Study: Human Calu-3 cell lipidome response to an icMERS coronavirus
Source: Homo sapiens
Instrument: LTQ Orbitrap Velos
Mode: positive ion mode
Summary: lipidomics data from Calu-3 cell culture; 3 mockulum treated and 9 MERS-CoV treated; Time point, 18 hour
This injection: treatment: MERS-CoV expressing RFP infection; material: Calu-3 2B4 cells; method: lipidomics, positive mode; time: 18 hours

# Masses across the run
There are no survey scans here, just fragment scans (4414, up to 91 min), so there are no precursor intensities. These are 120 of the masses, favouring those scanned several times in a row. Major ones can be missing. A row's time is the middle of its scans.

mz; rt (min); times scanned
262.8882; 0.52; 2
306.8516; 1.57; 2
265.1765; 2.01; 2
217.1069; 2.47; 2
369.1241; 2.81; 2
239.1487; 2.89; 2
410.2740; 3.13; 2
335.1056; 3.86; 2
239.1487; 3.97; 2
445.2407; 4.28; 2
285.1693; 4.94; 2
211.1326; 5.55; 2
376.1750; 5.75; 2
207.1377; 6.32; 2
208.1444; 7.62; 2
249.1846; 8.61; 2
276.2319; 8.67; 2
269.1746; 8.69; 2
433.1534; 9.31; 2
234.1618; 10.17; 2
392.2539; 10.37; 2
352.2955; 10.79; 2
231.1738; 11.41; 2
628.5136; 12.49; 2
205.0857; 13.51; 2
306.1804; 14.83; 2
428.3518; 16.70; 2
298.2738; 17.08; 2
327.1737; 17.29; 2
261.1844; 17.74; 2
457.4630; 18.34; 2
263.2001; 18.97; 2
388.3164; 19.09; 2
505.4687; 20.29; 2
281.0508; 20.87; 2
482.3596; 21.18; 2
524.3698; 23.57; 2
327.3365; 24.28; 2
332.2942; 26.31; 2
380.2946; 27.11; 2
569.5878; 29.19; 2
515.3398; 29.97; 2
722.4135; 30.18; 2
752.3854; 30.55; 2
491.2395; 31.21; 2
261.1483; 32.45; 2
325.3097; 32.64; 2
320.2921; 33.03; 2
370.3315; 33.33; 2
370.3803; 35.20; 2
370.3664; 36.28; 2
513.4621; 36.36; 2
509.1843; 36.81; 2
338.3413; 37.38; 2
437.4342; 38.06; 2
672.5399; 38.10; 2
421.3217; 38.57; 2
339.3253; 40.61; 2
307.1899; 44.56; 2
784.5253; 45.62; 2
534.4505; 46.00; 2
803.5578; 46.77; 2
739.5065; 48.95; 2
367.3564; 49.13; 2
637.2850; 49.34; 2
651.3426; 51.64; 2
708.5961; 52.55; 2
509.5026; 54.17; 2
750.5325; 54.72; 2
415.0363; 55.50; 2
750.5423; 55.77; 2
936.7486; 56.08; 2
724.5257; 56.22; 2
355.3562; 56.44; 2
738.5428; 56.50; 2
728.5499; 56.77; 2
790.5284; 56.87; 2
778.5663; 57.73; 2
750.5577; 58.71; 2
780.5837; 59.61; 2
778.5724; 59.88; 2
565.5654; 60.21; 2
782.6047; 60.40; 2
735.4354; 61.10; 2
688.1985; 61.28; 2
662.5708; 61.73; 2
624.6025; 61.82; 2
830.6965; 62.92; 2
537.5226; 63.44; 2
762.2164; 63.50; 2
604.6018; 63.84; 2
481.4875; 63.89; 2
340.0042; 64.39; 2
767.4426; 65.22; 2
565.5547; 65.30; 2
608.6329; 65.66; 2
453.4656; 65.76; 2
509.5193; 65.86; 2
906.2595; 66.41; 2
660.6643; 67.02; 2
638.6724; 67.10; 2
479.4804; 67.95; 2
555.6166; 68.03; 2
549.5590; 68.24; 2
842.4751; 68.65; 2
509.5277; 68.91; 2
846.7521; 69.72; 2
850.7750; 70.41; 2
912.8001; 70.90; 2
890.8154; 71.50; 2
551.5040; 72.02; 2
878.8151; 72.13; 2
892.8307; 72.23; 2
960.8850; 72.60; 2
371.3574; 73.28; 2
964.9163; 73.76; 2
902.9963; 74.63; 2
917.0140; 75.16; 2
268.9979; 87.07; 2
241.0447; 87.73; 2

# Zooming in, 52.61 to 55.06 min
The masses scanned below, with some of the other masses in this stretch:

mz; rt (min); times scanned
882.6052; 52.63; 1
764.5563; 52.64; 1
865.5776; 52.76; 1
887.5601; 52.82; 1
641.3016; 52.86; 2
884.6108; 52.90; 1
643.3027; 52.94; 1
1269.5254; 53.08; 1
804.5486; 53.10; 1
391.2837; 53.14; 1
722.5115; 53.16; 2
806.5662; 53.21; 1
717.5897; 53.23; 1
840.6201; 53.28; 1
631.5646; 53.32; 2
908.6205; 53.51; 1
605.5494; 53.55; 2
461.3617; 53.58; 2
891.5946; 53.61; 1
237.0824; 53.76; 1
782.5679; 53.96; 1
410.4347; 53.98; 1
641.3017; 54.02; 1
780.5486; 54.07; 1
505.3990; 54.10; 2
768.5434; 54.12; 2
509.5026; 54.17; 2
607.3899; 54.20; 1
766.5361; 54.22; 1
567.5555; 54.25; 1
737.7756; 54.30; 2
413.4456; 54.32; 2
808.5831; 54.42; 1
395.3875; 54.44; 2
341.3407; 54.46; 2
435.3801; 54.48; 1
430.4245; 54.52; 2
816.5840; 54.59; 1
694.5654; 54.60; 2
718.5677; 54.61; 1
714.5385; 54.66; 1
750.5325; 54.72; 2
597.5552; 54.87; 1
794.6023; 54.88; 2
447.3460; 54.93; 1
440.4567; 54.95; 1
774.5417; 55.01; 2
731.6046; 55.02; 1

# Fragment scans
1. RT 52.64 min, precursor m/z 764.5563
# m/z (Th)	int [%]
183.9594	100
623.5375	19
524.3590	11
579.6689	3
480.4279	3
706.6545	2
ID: Ion formula probably C44H79NO7P+. A better scan would help confirm this. Some main peaks are unassigned, so the spectrum may be mixed.

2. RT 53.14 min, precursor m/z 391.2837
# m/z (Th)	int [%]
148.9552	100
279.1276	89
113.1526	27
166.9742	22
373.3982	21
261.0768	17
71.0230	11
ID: Ion formula probably C24H39O4+. A better scan would help confirm this. Some main peaks are unassigned, so the spectrum may be mixed.

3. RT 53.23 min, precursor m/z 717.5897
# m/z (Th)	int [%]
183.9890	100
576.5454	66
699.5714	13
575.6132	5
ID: Ion formula probably C40H82N2O6P+. A better scan would help confirm this.

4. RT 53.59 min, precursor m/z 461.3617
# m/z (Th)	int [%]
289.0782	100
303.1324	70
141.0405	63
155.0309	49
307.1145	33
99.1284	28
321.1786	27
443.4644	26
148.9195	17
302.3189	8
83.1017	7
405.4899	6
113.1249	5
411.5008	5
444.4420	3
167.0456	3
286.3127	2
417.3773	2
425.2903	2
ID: The ion is C29H49O4+. A better scan would help confirm this. Some main peaks are unassigned, so the spectrum may be mixed.

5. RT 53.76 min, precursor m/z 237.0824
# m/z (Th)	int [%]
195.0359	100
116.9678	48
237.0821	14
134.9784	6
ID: Reads as inorganic or metal-containing ion. Confidence 0.93.

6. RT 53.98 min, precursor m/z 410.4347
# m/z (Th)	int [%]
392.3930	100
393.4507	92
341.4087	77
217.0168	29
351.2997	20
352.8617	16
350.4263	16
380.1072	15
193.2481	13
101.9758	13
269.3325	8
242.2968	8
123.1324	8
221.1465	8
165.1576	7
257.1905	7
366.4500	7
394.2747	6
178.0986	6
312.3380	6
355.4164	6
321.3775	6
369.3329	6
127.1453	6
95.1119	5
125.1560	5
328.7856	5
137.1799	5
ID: Ion formula probably C27H56NO+. A better scan would help confirm this. Some main peaks are unassigned, so the spectrum may be mixed.

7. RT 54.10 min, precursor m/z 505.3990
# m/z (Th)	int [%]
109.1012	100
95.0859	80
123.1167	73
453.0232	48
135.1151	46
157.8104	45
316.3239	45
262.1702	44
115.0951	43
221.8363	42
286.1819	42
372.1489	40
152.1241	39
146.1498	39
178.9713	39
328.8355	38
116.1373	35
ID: Ion formula probably C30H53N2O4+.

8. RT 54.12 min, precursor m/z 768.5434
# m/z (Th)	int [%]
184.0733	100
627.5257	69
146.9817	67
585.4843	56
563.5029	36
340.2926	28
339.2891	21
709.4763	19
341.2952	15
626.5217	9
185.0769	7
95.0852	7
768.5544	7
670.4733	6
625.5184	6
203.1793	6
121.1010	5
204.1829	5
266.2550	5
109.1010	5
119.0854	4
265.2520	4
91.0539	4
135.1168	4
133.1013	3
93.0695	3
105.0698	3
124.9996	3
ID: Neutral losses: C2H8NO4P to 627.5257. Small ions: 95.0852 C7H11+. Formula: undetermined. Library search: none.

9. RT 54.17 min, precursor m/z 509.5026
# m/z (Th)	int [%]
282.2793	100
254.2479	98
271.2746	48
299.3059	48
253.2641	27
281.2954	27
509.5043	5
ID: [M+H]+ of C32H64N2O2; probably N-[2-(tetradecanoylamino)ethyl]hexadecanamide, CCCCCCCCCCCCCCCC(=O)NCCNC(=O)CCCCCCCCCCCCC or a near isomer. Confidence 0.79.
Fragment ions:
  509.5043 C32H65N2O2+ precursor
  299.3059 C18H39N2O+
  282.2793 C18H36NO+
  281.2954 C18H37N2+
  271.2746 C16H35N2O+
  254.2479 C16H32NO+
  253.2641 C16H33N2+

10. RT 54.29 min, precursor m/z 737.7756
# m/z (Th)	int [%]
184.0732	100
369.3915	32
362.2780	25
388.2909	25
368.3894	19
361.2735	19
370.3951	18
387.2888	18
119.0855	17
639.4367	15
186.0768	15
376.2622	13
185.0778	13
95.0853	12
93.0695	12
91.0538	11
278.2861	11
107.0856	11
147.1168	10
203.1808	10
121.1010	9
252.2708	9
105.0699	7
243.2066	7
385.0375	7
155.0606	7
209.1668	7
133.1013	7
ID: Small ions: 147.1168 C11H15+, 133.1013 C10H13+, 121.1010 C9H13+, 119.0855 C9H11+, 107.0856 C8H11+, 105.0699 C8H9+, 95.0853 C7H11+, 93.0695 C7H9+, 91.0538 C7H7+. Formula: undetermined. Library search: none.

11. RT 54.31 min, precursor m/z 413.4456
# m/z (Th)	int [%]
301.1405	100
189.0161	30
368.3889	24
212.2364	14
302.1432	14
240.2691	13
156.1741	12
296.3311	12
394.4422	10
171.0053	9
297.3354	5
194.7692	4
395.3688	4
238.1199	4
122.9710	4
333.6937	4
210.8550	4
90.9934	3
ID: Neutral losses: C2H7N to 368.3889. Small ions: 156.1741 C10H22N+. Formula: undetermined. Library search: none.

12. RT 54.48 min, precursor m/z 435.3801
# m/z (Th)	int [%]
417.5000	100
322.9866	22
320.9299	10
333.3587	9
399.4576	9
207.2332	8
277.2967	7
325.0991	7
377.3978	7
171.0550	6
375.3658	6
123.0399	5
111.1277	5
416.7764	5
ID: Ion formula probably C26H52NaO3+. Another ion of the same compound would help confirm this.

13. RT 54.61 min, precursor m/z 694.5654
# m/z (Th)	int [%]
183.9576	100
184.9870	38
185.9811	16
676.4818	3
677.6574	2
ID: Reads as inorganic or metal-containing ion. Confidence 0.65.

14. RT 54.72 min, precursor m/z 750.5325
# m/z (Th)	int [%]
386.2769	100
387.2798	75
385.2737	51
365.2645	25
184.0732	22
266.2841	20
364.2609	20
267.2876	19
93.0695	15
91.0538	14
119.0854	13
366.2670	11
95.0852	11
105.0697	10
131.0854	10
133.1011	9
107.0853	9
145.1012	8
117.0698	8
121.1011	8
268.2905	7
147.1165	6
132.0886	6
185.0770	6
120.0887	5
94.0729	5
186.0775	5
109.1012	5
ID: Small ions: 147.1165 C11H15+, 145.1012 C11H13+, 133.1011 C10H13+, 131.0854 C10H11+, 121.1011 C9H13+, 119.0854 C9H11+, 117.0698 C9H9+, 107.0853 C8H11+, 105.0697 C8H9+, 95.0852 C7H11+, 93.0695 C7H9+, 91.0538 C7H7+. Formula: undetermined. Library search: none.

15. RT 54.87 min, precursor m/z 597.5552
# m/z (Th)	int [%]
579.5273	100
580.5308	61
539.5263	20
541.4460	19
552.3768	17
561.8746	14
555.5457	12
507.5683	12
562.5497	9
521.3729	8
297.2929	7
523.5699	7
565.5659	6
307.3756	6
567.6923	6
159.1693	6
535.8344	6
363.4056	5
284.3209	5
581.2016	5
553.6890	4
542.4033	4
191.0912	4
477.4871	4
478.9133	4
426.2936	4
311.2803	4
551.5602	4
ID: Ion formula probably C36H73N2O4+.

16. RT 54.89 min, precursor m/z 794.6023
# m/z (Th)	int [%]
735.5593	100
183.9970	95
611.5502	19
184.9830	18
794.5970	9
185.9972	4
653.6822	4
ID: The ion is C46H85NO7P+. A better scan would help confirm this.

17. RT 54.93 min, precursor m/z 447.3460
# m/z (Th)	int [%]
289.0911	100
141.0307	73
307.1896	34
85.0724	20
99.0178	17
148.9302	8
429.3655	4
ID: Ion C28H47O4+, likely [M+H]+ of C28H46O4; structure open. Some main peaks are unassigned, so the spectrum may be mixed.

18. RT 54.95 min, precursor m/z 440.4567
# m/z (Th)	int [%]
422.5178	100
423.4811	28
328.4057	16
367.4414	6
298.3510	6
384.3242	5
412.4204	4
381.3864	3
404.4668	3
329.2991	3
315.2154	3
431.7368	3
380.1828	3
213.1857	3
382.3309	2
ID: Ion formula probably C27H58N3O+. A better scan would help confirm this. Some main peaks are unassigned, so the spectrum may be mixed.

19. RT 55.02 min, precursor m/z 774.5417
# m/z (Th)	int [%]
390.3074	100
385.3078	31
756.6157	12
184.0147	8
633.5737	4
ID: Ion formula probably C45H77NO7P+. A better scan would help confirm this.

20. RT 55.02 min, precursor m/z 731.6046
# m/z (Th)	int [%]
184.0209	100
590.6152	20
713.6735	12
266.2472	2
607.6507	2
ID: Ion formula probably C41H84N2O6P+. A better scan would help confirm this. Some main peaks are unassigned, so the spectrum may be mixed.

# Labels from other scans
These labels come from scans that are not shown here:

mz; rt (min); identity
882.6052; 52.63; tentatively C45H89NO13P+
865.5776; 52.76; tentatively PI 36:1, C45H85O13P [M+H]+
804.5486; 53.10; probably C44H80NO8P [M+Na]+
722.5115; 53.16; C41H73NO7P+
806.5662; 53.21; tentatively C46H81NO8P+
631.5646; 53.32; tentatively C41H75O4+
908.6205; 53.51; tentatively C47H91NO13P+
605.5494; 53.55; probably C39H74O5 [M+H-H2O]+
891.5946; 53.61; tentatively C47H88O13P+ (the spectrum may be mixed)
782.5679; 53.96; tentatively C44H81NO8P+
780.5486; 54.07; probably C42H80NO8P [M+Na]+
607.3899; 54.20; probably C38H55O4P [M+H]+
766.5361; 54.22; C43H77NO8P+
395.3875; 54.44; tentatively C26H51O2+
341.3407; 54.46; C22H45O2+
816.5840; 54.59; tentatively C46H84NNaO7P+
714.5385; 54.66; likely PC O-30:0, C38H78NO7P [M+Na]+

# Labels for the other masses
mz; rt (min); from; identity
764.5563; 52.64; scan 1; tentatively C44H79NO7P+ (the spectrum may be mixed)
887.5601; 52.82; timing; probably [M+Na]+ of the molecule that gives 865.5776 (tentatively PI 36:1)
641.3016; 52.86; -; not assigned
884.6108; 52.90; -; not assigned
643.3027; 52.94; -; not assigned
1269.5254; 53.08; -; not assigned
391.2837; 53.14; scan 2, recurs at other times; tentatively C24H39O4+ (the spectrum may be mixed) (perhaps background, or a peak's tail)
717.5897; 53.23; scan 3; tentatively C40H82N2O6P+
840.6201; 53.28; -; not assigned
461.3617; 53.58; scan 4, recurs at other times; probably C29H49O4+ (the spectrum may be mixed) (perhaps background, or a peak's tail)
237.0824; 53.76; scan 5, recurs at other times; probably an inorganic or metal-containing ion (perhaps background, or a peak's tail)
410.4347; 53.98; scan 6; tentatively C27H56NO+ (the spectrum may be mixed)
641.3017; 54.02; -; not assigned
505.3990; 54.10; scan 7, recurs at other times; tentatively C30H53N2O4+ (perhaps background, or a peak's tail)
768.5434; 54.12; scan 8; not assigned
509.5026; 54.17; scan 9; likely N-[2-(tetradecanoylamino)ethyl]hexadecanamide or an isomer, C32H64N2O2 [M+H]+, usually a lab contaminant
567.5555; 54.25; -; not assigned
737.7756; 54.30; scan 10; not assigned
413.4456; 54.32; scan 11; not assigned
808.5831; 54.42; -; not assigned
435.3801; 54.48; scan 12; tentatively C26H52NaO3+
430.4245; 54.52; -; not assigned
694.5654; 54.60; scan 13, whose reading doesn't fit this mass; not assigned
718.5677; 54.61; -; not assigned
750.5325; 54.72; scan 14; not assigned
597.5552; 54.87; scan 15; tentatively C36H73N2O4+
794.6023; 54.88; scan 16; probably C46H85NO7P+
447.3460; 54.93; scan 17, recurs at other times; probably C28H46O4 [M+H]+ (the spectrum may be mixed) (perhaps background, or a peak's tail)
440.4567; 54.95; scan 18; tentatively C27H58N3O+ (the spectrum may be mixed)
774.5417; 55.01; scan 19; tentatively C45H77NO7P+
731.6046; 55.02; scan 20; tentatively C41H84N2O6P+ (the spectrum may be mixed)

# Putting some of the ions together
- At 52.76 min, 2 masses probably come from one molecule, tentatively PI 36:1 (C45H85O13P): 865.5776 [M+H]+ and 887.5601 [M+Na]+.